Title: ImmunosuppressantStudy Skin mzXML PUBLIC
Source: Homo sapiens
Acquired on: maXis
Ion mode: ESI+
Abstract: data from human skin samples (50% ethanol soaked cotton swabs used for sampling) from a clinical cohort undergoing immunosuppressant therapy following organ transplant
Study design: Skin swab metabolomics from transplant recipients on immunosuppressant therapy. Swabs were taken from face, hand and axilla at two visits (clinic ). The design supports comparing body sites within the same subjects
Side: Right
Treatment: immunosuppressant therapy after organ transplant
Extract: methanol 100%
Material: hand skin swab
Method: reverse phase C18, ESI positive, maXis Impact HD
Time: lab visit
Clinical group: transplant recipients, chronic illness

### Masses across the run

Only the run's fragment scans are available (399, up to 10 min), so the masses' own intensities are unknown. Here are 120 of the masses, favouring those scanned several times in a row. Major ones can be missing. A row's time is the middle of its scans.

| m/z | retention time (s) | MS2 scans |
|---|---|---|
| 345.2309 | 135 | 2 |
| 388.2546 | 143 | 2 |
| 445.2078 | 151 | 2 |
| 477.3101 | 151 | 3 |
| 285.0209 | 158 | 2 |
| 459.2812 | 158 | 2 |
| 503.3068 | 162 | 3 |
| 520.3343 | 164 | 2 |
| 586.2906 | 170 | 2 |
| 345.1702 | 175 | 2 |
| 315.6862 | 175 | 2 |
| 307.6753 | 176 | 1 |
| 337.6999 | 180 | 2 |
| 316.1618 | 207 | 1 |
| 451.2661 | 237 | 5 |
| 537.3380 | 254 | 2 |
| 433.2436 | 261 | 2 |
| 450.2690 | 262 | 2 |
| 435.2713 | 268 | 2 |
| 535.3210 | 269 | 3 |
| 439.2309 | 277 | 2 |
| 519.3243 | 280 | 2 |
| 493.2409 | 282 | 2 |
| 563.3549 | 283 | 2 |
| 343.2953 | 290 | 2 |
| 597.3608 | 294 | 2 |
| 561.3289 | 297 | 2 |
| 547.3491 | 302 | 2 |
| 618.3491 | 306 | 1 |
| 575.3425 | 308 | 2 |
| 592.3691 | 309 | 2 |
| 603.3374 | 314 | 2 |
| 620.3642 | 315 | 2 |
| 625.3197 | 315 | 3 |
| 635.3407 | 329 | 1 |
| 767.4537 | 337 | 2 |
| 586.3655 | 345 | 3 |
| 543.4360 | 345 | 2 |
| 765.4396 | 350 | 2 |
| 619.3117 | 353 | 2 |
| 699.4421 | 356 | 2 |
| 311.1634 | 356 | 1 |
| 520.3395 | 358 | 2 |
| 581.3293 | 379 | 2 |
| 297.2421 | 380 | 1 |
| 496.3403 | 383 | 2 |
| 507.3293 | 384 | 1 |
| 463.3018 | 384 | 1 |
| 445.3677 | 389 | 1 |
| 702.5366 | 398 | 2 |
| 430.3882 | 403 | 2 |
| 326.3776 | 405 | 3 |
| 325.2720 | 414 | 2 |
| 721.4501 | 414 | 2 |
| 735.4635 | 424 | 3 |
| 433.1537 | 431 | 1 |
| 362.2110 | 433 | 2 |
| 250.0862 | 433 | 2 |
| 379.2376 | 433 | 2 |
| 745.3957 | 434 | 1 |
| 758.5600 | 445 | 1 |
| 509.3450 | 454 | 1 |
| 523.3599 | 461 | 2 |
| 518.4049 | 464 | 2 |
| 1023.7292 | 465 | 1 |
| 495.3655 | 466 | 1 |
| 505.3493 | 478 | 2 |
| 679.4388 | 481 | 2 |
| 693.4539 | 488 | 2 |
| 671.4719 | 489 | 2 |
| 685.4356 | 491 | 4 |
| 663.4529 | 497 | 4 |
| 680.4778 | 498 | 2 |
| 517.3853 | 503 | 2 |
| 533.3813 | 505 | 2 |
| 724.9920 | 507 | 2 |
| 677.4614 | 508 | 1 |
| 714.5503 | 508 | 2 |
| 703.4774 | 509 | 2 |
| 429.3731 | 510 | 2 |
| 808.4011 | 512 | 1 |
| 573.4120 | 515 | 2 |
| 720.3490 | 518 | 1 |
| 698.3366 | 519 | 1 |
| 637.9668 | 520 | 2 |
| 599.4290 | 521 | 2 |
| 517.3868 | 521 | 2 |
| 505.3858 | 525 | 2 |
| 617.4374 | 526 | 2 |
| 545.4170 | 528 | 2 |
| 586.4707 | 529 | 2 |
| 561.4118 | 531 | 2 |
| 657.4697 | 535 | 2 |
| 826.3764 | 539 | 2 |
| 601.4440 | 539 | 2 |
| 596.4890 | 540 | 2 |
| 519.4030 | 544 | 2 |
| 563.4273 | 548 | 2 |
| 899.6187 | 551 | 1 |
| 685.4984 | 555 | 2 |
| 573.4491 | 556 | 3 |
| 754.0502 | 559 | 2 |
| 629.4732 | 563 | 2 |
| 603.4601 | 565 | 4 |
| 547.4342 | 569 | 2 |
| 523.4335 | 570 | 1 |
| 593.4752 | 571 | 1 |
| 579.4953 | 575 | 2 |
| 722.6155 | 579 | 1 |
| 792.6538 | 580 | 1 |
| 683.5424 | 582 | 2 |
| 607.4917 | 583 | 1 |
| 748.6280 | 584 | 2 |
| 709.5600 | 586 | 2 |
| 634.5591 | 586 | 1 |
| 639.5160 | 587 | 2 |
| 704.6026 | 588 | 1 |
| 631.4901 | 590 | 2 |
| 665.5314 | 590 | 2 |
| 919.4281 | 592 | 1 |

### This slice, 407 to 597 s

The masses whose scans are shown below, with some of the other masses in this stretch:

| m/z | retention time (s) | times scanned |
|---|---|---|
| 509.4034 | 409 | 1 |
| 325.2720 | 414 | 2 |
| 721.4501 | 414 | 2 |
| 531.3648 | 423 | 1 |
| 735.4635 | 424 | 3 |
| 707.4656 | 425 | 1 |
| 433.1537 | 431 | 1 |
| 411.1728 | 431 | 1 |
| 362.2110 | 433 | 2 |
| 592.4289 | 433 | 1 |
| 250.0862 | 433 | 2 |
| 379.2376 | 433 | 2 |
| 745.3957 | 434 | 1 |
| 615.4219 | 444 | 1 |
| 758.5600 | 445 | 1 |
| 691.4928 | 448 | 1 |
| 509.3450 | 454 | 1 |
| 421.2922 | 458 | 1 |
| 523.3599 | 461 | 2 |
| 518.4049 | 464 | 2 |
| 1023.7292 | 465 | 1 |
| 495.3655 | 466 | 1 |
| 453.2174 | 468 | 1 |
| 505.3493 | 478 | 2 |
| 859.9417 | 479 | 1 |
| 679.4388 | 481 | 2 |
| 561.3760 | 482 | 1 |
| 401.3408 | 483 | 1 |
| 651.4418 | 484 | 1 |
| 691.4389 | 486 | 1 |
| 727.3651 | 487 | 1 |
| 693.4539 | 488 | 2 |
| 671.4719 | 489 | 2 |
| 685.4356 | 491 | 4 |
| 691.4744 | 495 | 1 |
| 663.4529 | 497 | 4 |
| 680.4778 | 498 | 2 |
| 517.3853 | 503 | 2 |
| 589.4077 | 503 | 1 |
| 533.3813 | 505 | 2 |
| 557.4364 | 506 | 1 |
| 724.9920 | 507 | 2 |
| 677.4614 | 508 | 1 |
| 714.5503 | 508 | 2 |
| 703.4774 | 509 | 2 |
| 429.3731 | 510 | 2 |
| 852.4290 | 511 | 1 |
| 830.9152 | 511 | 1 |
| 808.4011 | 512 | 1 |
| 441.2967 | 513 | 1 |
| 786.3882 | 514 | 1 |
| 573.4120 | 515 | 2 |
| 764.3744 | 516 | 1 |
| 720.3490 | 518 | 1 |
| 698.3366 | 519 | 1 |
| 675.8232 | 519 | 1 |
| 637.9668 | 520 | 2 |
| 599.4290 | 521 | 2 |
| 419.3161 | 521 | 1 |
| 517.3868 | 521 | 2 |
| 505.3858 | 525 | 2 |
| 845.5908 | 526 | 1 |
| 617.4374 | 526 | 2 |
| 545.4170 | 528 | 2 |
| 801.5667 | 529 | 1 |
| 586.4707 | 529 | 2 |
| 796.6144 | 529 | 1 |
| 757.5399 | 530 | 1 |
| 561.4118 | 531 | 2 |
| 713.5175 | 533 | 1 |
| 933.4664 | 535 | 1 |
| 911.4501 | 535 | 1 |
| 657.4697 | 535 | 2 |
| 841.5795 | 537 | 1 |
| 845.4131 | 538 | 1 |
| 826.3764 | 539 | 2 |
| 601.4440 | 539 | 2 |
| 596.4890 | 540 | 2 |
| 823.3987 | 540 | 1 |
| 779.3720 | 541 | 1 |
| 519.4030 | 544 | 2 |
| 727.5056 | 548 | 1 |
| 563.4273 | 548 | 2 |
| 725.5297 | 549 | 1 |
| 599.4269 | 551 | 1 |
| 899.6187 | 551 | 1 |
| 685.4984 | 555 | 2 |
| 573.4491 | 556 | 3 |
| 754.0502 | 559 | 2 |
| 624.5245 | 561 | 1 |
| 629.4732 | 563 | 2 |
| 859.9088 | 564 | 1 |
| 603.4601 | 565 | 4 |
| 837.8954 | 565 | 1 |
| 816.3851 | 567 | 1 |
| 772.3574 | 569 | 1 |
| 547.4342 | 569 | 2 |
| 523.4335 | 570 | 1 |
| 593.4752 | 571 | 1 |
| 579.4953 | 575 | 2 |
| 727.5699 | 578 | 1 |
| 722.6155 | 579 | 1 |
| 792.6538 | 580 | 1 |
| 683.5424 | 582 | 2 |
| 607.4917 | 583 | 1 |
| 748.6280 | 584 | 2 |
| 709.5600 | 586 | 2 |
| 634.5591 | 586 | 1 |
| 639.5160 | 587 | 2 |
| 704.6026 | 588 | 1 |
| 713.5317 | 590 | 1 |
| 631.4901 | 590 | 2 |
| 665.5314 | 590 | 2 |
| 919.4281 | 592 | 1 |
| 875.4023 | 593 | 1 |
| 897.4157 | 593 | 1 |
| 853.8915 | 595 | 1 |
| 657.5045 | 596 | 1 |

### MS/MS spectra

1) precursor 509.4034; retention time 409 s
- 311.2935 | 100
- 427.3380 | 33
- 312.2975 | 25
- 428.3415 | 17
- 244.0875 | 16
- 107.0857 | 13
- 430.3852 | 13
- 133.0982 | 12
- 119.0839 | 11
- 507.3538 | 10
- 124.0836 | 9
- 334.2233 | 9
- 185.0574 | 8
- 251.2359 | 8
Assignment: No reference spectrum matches. Formula: undetermined. Fragments with one fitting formula: 107.0857 C8H11+.

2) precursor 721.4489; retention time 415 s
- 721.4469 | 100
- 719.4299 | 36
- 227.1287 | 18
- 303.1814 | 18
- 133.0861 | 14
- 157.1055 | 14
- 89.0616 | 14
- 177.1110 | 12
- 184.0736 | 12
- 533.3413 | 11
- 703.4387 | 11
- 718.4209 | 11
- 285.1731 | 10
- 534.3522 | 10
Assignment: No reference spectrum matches. Formula: undetermined. Mass differences fit H2O to 703.4387.

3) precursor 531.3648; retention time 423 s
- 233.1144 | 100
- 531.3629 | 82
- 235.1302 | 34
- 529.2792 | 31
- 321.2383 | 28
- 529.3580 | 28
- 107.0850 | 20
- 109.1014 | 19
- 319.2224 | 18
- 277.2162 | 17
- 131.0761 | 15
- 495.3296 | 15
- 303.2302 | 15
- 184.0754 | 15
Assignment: Ion formula probably C30H52NaO6+.

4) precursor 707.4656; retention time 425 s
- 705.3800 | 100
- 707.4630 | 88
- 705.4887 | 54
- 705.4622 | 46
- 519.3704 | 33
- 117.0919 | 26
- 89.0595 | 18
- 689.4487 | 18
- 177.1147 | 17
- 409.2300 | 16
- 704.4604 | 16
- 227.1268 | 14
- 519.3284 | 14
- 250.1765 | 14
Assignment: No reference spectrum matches. Formula: undetermined. Fragments with one fitting formula: 117.0919 C6H13O2+, 89.0595 C4H9O2+. Possible markers: 89.0595 (polyethylene glycol unit).

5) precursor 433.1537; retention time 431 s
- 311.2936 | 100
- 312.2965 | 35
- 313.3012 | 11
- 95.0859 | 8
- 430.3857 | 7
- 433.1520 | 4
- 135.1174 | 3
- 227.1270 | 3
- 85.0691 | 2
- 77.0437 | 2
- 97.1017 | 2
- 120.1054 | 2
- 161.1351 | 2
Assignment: Ion formula probably C24H27NaO4P+. This ion alone may not settle the call. Much of the strong signal is not assigned to this ion.

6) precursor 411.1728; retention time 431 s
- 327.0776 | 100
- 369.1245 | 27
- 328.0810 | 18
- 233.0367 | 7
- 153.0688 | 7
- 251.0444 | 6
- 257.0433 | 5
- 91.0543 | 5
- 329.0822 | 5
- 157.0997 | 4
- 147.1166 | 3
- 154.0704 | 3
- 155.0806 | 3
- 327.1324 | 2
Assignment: [M+H]+ of C24H27O4P; a weak lead is Bis(2-isopropylphenyl) phenyl phosphate, CC(C)c1ccccc1OP(=O)(Oc1ccccc1)Oc1ccccc1C(C)C or something close to it. A better scan would help confirm this.
Possible structures for C24H27O4P [M+H]+ (probability): Bis(2-isopropylphenyl) phenyl phosphate, CC(C)c1ccccc1OP(=O)(Oc1ccccc1)Oc1ccccc1C(C)C (0.19); CC(C)c1ccc(OP(=O)(Oc2ccccc2)Oc2ccccc2C(C)C)cc1 (0.07); CC(C)c1cccc(OP(=O)(Oc2ccccc2)Oc2ccccc2C(C)C)c1 (0.05); [3,4-di(propan-2-yl)phenyl] diphenyl phosphate, CC(C)c1ccc(OP(=O)(Oc2ccccc2)Oc2ccccc2)cc1C(C)C (0.03); phenyl bis(4-propan-2-ylphenyl) phosphate, CC(C)c1ccc(OP(=O)(Oc2ccccc2)Oc2ccc(C(C)C)cc2)cc1 (0.03); none of these (0.63)
Peak formulas, by exact mass: 91.0543 = C7H7+; 233.0367 = C12H10O3P+; 327.0776 = C18H16O4P+ loss of C6H12; 369.1245 = C21H22O4P+ loss of C3H6

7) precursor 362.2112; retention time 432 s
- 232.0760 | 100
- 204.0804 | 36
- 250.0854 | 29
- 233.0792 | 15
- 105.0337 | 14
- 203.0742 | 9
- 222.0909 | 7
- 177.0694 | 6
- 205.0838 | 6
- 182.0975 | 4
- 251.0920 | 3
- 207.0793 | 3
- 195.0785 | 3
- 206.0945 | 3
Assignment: [M+H]+ of Octocrylene (C24H27NO2); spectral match. CCCCC(CC)COC(=O)C(C#N)=C(c1ccccc1)c1ccccc1.
Peak formulas, by exact mass: 105.0337 = C7H5O+; 177.0694 = C14H9+; 182.0975 = C13H12N+; 204.0804 = C15H10N+ (piece *C(C#N)=C(c1ccccc1)c1ccccc1); 232.0760 = C16H10NO+ (piece *C(=O)C(C#N)=C(c1ccccc1)c1ccccc1); 250.0854 = C16H12NO2+ (piece *OC(=O)C(C#N)=C(c1ccccc1)c1ccccc1)

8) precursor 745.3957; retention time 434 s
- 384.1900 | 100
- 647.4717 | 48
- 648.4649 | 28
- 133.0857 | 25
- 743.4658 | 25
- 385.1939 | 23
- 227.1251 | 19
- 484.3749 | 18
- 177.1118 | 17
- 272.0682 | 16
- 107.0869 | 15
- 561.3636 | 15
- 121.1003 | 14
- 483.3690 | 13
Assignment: Appears at about the same time as scan 7, and together they fit one molecule, C24H27NO2, as [M+H]+ there and [2M+Na]+ here. So this ion is probably C48H54N2NaO4+.

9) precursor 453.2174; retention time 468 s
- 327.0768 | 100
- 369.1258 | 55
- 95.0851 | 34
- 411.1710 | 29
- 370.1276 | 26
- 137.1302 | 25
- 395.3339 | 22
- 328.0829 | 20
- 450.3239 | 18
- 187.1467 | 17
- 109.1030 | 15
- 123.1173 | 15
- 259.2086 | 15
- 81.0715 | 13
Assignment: [M+H]+ of C27H33O4P; a weak lead is Tris(4-isopropylphenyl) phosphate, CC(C)c1ccc(OP(=O)(Oc2ccc(C(C)C)cc2)Oc2ccc(C(C)C)cc2)cc1 or something close to it.
Possible structures for C27H33O4P [M+H]+ (probability): Tris(4-isopropylphenyl) phosphate, CC(C)c1ccc(OP(=O)(Oc2ccc(C(C)C)cc2)Oc2ccc(C(C)C)cc2)cc1 (0.44); Tris(2-isopropylphenyl) phosphate, CC(C)c1ccccc1OP(=O)(Oc1ccccc1C(C)C)Oc1ccccc1C(C)C (0.08); tris(3-propan-2-ylphenyl) phosphate, CC(C)c1cccc(OP(=O)(Oc2cccc(C(C)C)c2)Oc2cccc(C(C)C)c2)c1 (0.08); CC(C)c1ccc(OP(=O)(Oc2ccccc2)Oc2c(C(C)C)cccc2C(C)C)cc1 (0.06); CC(C)c1ccc(OP(=O)(Oc2ccccc2)Oc2cc(C(C)C)cc(C(C)C)c2)cc1 (0.05); none of these (0.29)
Peak formulas, by exact mass: 95.0851 = C7H11+; 123.1173 = C9H15+; 327.0768 = C18H16O4P+; 369.1258 = C21H22O4P+ loss of C6H12; 411.1710 = C24H28O4P+ loss of C3H6

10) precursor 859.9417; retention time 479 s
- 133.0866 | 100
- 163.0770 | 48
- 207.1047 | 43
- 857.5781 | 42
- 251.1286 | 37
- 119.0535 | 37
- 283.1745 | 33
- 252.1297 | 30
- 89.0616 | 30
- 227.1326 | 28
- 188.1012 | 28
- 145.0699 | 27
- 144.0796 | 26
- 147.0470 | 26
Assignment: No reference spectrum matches. Formula: undetermined.

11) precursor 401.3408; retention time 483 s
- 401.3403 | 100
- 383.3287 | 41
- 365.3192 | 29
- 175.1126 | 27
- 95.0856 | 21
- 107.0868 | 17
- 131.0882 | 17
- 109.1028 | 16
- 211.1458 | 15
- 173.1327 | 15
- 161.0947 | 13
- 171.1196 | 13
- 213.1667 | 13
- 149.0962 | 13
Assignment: Ion C27H45O2+, likely [M+H]+ of C27H44O2; structure open. Likely class: Steroids and steroid derivatives.
Possible structures for C27H44O2 [M+H]+ (probability): 7-Oxocholesterol, CC(C)CCCC(C)C1CCC2C3C(=O)C=C4CC(O)CCC4(C)C3CCC12C (0.39); 7-Dehydrocholesterol 5,6-oxide, CC(C)CCCC(C)C1CCC2C3=CC4OC45CC(O)CCC5(C)C3CCC21C (0.12); Cholesta-5,7-diene-1,3-diol, CC(C)CCCC(C)C1CCC2C3=CC=C4CC(O)CC(O)C4(C)C3CCC21C (0.09); 5alpha-Cholestane-3,6-dione, CC(C)CCCC(C)C1CCC2C3CC(=O)C4CC(=O)CCC4(C)C3CCC12C (0.06); alfacalcidol, C=C1C(=CC=C2CCCC3(C)C2CCC3C(C)CCCC(C)C)CC(O)CC1O (0.06); none of these (0.28)
Peak formulas, by exact mass: 95.0856 = C7H11+; 149.0962 = C10H13O+; 173.1327 = C13H17+; 175.1126 = C12H15O+; 365.3192 = C27H41+ loss of 2 H2O; 383.3287 = C27H43O+ loss of H2O; 401.3403 = C27H45O2+ precursor

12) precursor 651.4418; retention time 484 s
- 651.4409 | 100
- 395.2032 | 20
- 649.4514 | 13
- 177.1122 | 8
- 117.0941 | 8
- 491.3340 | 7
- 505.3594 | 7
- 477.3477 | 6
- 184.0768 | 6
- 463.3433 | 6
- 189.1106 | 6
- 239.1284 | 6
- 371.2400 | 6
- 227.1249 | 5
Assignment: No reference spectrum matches. Formula: undetermined.

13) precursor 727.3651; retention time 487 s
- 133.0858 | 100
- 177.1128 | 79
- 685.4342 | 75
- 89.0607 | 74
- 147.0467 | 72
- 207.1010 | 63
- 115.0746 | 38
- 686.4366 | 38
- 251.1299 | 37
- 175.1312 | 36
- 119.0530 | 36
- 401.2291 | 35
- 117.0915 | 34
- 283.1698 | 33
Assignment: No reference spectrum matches. Formula: undetermined. Fragments with one fitting formula: 117.0915 C6H13O2+, 89.0607 C4H9O2+. Possible markers: 89.0607 (polyethylene glycol unit).

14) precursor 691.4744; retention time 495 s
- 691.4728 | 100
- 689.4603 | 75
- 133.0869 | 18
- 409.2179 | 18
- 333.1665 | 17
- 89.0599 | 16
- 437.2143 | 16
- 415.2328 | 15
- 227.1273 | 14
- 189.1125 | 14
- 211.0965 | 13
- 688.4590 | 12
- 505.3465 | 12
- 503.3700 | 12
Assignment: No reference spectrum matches. Formula: undetermined. Fragments with one fitting formula: 89.0599 C4H9O2+. Possible markers: 89.0599 (polyethylene glycol unit).

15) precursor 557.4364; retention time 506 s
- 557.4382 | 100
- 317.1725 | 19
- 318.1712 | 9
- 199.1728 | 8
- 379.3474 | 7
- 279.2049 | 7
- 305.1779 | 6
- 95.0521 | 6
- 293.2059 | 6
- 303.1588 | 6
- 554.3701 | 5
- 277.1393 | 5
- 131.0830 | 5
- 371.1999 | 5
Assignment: Ion formula probably C30H62NaO7+. This ion alone may not settle the call.

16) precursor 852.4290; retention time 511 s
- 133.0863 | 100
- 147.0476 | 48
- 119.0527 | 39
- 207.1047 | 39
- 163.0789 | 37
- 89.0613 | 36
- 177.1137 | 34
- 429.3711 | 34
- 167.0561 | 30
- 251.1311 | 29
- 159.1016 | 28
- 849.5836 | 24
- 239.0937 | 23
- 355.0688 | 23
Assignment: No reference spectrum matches. Formula: undetermined.

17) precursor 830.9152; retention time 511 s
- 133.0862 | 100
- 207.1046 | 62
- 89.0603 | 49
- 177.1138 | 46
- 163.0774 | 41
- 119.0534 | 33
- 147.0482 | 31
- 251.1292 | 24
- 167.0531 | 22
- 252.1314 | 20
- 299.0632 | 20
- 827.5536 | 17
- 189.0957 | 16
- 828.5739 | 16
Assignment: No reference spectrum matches. Formula: undetermined. Fragments with one fitting formula: 89.0603 C4H9O2+. Possible markers: 89.0603 (polyethylene glycol unit).

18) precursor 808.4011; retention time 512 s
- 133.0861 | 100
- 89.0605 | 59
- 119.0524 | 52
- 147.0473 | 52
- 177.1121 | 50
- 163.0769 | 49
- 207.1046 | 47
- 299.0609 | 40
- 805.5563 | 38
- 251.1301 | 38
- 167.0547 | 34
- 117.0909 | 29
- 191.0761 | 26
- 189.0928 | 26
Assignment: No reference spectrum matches. Formula: undetermined. Fragments with one fitting formula: 89.0605 C4H9O2+. Possible markers: 89.0605 (polyethylene glycol unit).

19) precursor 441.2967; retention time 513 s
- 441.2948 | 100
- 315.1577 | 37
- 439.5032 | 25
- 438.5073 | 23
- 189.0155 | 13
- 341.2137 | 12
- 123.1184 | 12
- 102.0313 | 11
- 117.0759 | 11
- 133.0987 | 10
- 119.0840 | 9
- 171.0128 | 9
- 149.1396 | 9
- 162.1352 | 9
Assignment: Ion C26H42NaO4+, likely [M+Na]+ of C26H42O4; structure open.

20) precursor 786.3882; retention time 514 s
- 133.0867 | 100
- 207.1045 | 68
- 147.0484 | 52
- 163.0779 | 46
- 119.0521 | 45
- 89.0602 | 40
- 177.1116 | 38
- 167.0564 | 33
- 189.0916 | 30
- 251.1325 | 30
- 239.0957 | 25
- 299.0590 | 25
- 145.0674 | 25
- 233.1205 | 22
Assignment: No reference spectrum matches. Formula: undetermined. Fragments with one fitting formula: 89.0602 C4H9O2+. Possible markers: 89.0602 (polyethylene glycol unit).

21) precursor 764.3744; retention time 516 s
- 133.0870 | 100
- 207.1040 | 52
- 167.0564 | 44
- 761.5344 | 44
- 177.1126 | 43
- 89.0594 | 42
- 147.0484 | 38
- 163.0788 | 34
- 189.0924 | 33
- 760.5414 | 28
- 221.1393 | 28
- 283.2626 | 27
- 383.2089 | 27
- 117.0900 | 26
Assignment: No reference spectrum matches. Formula: undetermined. Fragments with one fitting formula: 89.0594 C4H9O2+. Possible markers: 89.0594 (polyethylene glycol unit).

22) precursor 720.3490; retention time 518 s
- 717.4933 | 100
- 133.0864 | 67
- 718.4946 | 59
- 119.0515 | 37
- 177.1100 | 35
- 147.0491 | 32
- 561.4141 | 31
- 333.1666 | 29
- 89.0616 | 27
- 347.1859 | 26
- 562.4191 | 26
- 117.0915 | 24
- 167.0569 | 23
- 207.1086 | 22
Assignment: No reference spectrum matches. Formula: undetermined. Fragments with one fitting formula: 117.0915 C6H13O2+.

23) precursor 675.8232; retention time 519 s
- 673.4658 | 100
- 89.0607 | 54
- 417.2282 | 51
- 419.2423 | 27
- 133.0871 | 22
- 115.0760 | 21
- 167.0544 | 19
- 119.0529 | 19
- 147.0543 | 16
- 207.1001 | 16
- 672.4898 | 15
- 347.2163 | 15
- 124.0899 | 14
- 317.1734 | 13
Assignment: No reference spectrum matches. Formula: undetermined. Fragments with one fitting formula: 115.0760 C6H11O2+, 89.0607 C4H9O2+. Possible markers: 89.0607 (polyethylene glycol unit).

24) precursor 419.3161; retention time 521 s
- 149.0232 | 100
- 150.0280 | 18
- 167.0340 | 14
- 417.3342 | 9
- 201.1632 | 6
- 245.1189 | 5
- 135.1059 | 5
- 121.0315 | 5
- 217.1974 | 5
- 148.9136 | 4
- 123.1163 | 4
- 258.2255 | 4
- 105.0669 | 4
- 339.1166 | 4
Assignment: Ion C26H43O4+, likely [M+H]+ of C26H42O4; structure open. Likely class: Benzene and substituted derivatives.
Peak formulas, by exact mass: 123.1163 = C9H15+; 149.0232 = C8H5O3+; 167.0340 = C8H7O4+; 201.1632 = C15H21+

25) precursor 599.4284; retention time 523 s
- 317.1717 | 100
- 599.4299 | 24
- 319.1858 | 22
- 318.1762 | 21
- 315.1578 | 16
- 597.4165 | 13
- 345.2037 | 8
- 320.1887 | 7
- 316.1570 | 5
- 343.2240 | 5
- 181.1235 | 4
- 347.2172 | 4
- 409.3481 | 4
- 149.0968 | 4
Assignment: Ion formula probably C35H60NaO6+.
Peak formulas, by exact mass: 181.1235 = C11H17O2+; 317.1717 = C17H26NaO4+; 343.2240 = C20H32NaO3+; 345.2037 = C19H30NaO4+; 347.2172 = C19H32NaO4+; 409.3481 = C29H45O+; 599.4299 = C35H60NaO6+ precursor

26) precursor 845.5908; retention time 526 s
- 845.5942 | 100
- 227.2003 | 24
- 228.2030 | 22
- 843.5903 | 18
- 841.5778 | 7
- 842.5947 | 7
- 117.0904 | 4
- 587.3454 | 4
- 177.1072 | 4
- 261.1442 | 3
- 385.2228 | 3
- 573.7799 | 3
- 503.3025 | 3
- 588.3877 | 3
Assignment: Ion formula probably C44H86NaO13+. This ion alone may not settle the call.

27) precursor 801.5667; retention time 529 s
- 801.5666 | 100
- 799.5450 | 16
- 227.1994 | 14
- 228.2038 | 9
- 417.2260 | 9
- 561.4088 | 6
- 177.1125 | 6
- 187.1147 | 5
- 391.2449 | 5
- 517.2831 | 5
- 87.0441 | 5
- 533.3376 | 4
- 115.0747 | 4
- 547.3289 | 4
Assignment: Ion formula probably C42H82NaO12+. A better scan would help confirm this.

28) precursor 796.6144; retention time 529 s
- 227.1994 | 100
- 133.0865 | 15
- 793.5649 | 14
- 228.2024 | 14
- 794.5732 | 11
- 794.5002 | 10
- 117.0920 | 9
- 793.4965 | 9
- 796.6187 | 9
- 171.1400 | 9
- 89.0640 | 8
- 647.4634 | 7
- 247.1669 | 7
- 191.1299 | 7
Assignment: Ion formula probably C42H86NO12+.
Peak formulas, by exact mass: 117.0920 = C6H13O2+; 227.1994 = C14H27O2+; 796.6187 = C42H86NO12+ precursor

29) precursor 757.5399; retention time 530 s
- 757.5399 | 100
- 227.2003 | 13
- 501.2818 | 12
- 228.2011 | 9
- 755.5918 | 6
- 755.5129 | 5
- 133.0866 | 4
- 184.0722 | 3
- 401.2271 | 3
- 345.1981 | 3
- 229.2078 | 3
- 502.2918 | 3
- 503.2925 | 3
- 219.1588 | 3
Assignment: Ion formula probably C40H78NaO11+. This ion alone may not settle the call.

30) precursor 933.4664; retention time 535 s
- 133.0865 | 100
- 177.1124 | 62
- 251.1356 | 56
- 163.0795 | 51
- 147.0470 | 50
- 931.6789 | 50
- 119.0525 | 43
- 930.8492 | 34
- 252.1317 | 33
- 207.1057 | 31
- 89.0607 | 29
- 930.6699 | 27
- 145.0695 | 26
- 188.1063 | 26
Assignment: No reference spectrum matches. Formula: undetermined. Fragments with one fitting formula: 89.0607 C4H9O2+. Possible markers: 89.0607 (polyethylene glycol unit).

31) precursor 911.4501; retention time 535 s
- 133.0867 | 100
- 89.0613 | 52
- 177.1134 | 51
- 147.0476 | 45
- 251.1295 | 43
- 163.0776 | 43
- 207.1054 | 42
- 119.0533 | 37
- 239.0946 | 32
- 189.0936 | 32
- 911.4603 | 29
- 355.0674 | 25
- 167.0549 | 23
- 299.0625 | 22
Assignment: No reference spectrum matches. Formula: undetermined.

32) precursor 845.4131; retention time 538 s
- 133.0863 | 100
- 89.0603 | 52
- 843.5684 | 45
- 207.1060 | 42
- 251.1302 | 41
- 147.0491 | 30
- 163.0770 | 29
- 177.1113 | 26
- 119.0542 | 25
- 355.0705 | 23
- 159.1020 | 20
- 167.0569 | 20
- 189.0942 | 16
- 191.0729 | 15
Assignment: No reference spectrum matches. Formula: undetermined. Fragments with one fitting formula: 159.1020 C8H15O3+, 89.0603 C4H9O2+. Possible markers: 89.0603 (polyethylene glycol unit).

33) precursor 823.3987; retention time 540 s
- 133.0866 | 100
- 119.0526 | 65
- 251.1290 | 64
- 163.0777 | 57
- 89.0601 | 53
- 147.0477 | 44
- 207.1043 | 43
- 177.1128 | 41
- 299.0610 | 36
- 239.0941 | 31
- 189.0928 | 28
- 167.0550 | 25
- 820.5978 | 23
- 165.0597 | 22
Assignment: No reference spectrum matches. Formula: undetermined. Fragments with one fitting formula: 89.0601 C4H9O2+. Possible markers: 89.0601 (polyethylene glycol unit).

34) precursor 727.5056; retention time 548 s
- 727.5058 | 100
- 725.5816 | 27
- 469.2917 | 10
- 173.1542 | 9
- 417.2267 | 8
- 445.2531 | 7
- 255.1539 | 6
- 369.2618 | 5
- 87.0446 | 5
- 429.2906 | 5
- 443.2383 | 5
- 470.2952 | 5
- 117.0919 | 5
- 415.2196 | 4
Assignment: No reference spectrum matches. Formula: undetermined. Fragments with one fitting formula: 173.1542 C10H21O2+, 117.0919 C6H13O2+, 87.0446 C4H7O2+.

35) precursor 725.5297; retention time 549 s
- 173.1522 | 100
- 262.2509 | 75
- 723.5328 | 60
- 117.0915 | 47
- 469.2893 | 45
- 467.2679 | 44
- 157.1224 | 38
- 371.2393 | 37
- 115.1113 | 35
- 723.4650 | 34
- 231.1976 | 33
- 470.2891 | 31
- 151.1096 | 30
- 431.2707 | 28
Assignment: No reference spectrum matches. Formula: undetermined. Fragments with one fitting formula: 117.0915 C6H13O2+.

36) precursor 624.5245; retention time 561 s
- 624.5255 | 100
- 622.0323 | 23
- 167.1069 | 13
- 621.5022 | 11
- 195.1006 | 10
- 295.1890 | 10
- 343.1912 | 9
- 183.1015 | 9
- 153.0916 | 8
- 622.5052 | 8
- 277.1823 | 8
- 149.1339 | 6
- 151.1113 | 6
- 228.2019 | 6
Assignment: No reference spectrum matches. Formula: undetermined.

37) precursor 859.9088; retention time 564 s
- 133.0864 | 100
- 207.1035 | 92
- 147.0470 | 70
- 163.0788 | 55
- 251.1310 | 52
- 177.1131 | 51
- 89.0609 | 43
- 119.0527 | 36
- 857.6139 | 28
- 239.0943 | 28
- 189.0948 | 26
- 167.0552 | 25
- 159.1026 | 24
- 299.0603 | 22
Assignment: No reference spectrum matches. Formula: undetermined. Fragments with one fitting formula: 159.1026 C8H15O3+.

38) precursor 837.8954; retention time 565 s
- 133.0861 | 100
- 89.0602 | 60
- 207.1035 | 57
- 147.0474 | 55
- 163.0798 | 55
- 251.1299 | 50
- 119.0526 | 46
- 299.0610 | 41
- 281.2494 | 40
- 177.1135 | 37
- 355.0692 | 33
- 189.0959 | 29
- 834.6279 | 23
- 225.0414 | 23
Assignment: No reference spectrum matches. Formula: undetermined. Fragments with one fitting formula: 89.0602 C4H9O2+. Possible markers: 89.0602 (polyethylene glycol unit).

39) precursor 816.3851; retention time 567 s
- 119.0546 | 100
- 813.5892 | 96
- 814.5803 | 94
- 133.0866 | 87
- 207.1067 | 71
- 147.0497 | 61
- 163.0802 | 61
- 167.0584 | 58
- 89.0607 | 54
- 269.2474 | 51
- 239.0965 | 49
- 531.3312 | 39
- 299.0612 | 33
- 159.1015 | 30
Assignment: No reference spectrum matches. Formula: undetermined. Fragments with one fitting formula: 89.0607 C4H9O2+. Possible markers: 89.0607 (polyethylene glycol unit).

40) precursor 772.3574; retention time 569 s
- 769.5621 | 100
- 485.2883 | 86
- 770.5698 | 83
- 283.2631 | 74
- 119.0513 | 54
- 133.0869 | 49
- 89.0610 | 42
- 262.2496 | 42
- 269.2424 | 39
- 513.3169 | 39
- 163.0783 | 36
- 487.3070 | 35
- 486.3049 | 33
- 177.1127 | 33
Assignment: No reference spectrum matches. Formula: undetermined.

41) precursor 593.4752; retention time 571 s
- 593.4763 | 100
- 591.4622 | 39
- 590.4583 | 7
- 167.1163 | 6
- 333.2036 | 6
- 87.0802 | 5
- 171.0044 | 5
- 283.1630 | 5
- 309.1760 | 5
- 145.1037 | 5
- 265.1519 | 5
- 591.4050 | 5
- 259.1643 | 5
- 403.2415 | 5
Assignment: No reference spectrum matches. Formula: undetermined.

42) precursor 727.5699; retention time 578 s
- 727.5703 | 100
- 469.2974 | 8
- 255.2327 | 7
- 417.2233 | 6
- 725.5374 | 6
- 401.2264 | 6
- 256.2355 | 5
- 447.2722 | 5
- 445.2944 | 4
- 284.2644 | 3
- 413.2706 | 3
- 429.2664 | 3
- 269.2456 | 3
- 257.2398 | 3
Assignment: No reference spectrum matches. Formula: undetermined.

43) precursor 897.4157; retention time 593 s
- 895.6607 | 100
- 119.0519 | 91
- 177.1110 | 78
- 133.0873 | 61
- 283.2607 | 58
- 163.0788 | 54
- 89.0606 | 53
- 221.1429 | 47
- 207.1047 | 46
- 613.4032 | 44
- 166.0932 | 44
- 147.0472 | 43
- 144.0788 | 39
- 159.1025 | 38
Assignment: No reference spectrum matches. Formula: undetermined. Fragments with one fitting formula: 159.1025 C8H15O3+, 89.0606 C4H9O2+. Possible markers: 89.0606 (polyethylene glycol unit).

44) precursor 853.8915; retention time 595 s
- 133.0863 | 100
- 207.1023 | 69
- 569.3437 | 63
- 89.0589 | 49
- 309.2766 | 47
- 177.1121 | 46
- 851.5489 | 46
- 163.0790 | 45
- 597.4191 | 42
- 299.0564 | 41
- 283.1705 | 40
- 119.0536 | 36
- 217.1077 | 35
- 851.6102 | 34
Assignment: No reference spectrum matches. Formula: undetermined. Fragments with one fitting formula: 89.0589 C4H9O2+. Possible markers: 89.0589 (polyethylene glycol unit).

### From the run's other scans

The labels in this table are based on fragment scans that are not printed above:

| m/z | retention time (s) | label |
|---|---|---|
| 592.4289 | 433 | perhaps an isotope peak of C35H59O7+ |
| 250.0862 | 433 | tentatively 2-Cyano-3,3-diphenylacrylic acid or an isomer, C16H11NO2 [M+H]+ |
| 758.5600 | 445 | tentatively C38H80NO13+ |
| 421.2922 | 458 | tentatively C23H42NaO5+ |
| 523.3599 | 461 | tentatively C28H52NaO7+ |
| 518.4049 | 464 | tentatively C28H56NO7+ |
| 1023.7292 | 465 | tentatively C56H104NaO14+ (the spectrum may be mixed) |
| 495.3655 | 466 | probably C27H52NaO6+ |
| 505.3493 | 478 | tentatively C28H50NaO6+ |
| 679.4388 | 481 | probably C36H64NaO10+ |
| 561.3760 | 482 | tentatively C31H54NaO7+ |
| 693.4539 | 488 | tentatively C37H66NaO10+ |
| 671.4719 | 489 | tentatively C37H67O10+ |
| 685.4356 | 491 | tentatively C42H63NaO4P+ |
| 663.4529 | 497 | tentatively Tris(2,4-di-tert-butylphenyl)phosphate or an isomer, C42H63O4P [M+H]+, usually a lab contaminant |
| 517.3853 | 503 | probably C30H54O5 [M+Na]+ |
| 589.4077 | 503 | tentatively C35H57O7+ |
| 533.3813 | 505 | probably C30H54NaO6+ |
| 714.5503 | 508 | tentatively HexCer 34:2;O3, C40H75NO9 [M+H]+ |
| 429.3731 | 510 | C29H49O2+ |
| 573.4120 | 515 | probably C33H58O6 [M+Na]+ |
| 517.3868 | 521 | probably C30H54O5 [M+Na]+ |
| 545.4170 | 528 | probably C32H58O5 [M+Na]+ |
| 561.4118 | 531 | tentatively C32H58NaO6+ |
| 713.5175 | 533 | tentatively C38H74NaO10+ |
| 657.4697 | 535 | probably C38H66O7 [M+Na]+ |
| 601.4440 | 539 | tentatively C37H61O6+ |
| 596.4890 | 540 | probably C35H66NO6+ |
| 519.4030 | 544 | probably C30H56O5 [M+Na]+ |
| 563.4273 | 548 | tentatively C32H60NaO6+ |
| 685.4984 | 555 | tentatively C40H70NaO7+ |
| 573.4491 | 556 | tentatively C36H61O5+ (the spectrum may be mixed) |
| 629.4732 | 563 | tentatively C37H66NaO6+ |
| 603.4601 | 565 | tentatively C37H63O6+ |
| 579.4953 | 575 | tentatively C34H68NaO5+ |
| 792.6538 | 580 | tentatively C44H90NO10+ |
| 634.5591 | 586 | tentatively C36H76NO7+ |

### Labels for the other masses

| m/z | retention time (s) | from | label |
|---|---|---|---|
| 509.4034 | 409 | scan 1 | not assigned |
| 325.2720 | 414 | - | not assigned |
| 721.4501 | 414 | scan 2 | not assigned |
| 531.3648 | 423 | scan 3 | tentatively C30H52NaO6+ |
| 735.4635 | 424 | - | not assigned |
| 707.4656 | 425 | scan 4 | not assigned |
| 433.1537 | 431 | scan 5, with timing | probably [M+Na]+ of the molecule that gives 411.1728 (tentatively Bis(2-isopropylphenyl) phenyl phosphate or an isomer), usually a lab contaminant |
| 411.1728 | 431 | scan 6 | tentatively Bis(2-isopropylphenyl) phenyl phosphate or an isomer, C24H27O4P [M+H]+, usually a lab contaminant |
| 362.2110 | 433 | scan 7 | putatively Octocrylene, C24H27NO2 [M+H]+, usually a lab contaminant |
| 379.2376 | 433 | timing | probably [M+NH4]+ of the molecule that gives 362.2110 (putatively Octocrylene), usually a lab contaminant |
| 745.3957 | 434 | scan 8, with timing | probably [2M+Na]+ of the molecule that gives 362.2110 (putatively Octocrylene), usually a lab contaminant |
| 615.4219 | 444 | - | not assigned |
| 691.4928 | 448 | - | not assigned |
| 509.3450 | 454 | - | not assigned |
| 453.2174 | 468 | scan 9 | tentatively Tris(4-isopropylphenyl) phosphate or an isomer, C27H33O4P [M+H]+, usually a lab contaminant |
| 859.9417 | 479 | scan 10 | not assigned |
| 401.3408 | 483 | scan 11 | probably C27H44O2 [M+H]+ |
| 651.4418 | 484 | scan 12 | not assigned |
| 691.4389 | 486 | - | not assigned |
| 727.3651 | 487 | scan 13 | not assigned |
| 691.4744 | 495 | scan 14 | not assigned |
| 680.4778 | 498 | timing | probably [M+NH4]+ of the molecule that gives 663.4529 (tentatively Tris(2,4-di-tert-butylphenyl)phosphate or an isomer), usually a lab contaminant |
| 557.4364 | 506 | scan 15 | tentatively C30H62NaO7+ |
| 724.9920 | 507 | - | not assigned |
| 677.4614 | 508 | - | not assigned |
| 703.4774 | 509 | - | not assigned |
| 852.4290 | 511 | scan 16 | not assigned |
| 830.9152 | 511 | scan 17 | not assigned |
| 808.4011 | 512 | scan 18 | not assigned |
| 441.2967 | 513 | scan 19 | probably C26H42O4 [M+Na]+ |
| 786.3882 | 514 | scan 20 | not assigned |
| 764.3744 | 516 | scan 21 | not assigned |
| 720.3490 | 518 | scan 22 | not assigned |
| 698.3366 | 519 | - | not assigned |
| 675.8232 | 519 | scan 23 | not assigned |
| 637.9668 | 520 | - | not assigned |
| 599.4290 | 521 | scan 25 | tentatively C35H60NaO6+ |
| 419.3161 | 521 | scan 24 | probably C26H42O4 [M+H]+ |
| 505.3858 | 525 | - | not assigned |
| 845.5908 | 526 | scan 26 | tentatively C44H86NaO13+ |
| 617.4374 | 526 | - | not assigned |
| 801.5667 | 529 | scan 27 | tentatively C42H82NaO12+ |
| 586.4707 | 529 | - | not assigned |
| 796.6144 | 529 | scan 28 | tentatively C42H86NO12+ |
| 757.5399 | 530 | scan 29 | tentatively C40H78NaO11+ |
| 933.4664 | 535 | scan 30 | not assigned |
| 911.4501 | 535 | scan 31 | not assigned |
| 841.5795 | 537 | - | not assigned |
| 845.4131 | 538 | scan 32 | not assigned |
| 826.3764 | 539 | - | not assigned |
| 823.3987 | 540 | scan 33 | not assigned |
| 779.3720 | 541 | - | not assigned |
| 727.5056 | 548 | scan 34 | not assigned |
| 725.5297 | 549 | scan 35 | not assigned |
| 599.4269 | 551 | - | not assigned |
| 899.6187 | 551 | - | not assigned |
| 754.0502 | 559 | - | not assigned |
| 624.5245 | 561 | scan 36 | not assigned |
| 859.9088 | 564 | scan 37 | not assigned |
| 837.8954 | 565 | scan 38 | not assigned |
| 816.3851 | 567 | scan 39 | not assigned |
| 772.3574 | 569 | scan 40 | not assigned |
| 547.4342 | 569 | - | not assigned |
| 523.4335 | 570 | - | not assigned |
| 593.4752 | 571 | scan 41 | not assigned |
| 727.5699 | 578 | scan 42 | not assigned |
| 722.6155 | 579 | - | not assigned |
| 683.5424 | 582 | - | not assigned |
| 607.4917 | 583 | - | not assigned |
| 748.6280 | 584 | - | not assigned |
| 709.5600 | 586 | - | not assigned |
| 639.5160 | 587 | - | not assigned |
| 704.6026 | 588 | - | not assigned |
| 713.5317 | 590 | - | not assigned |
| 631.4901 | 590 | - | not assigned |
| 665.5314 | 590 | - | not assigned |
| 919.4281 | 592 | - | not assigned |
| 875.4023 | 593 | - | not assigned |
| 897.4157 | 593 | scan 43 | not assigned |
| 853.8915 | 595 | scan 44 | not assigned |
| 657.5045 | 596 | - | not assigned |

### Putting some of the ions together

- At 431 s, 2 masses probably come from one molecule, tentatively Bis(2-isopropylphenyl) phenyl phosphate or an isomer (C24H27O4P), usually a lab contaminant: 411.1728 [M+H]+ and 433.1537 [M+Na]+.
- At 433 s, 3 masses probably come from one molecule, putatively Octocrylene (C24H27NO2), usually a lab contaminant: 362.2110 [M+H]+, 379.2376 [M+NH4]+ and 745.3957 [2M+Na]+.
- At 497 s, 2 masses probably come from one molecule, tentatively Tris(2,4-di-tert-butylphenyl)phosphate or an isomer (C42H63O4P), usually a lab contaminant: 663.4529 [M+H]+ and 680.4778 [M+NH4]+.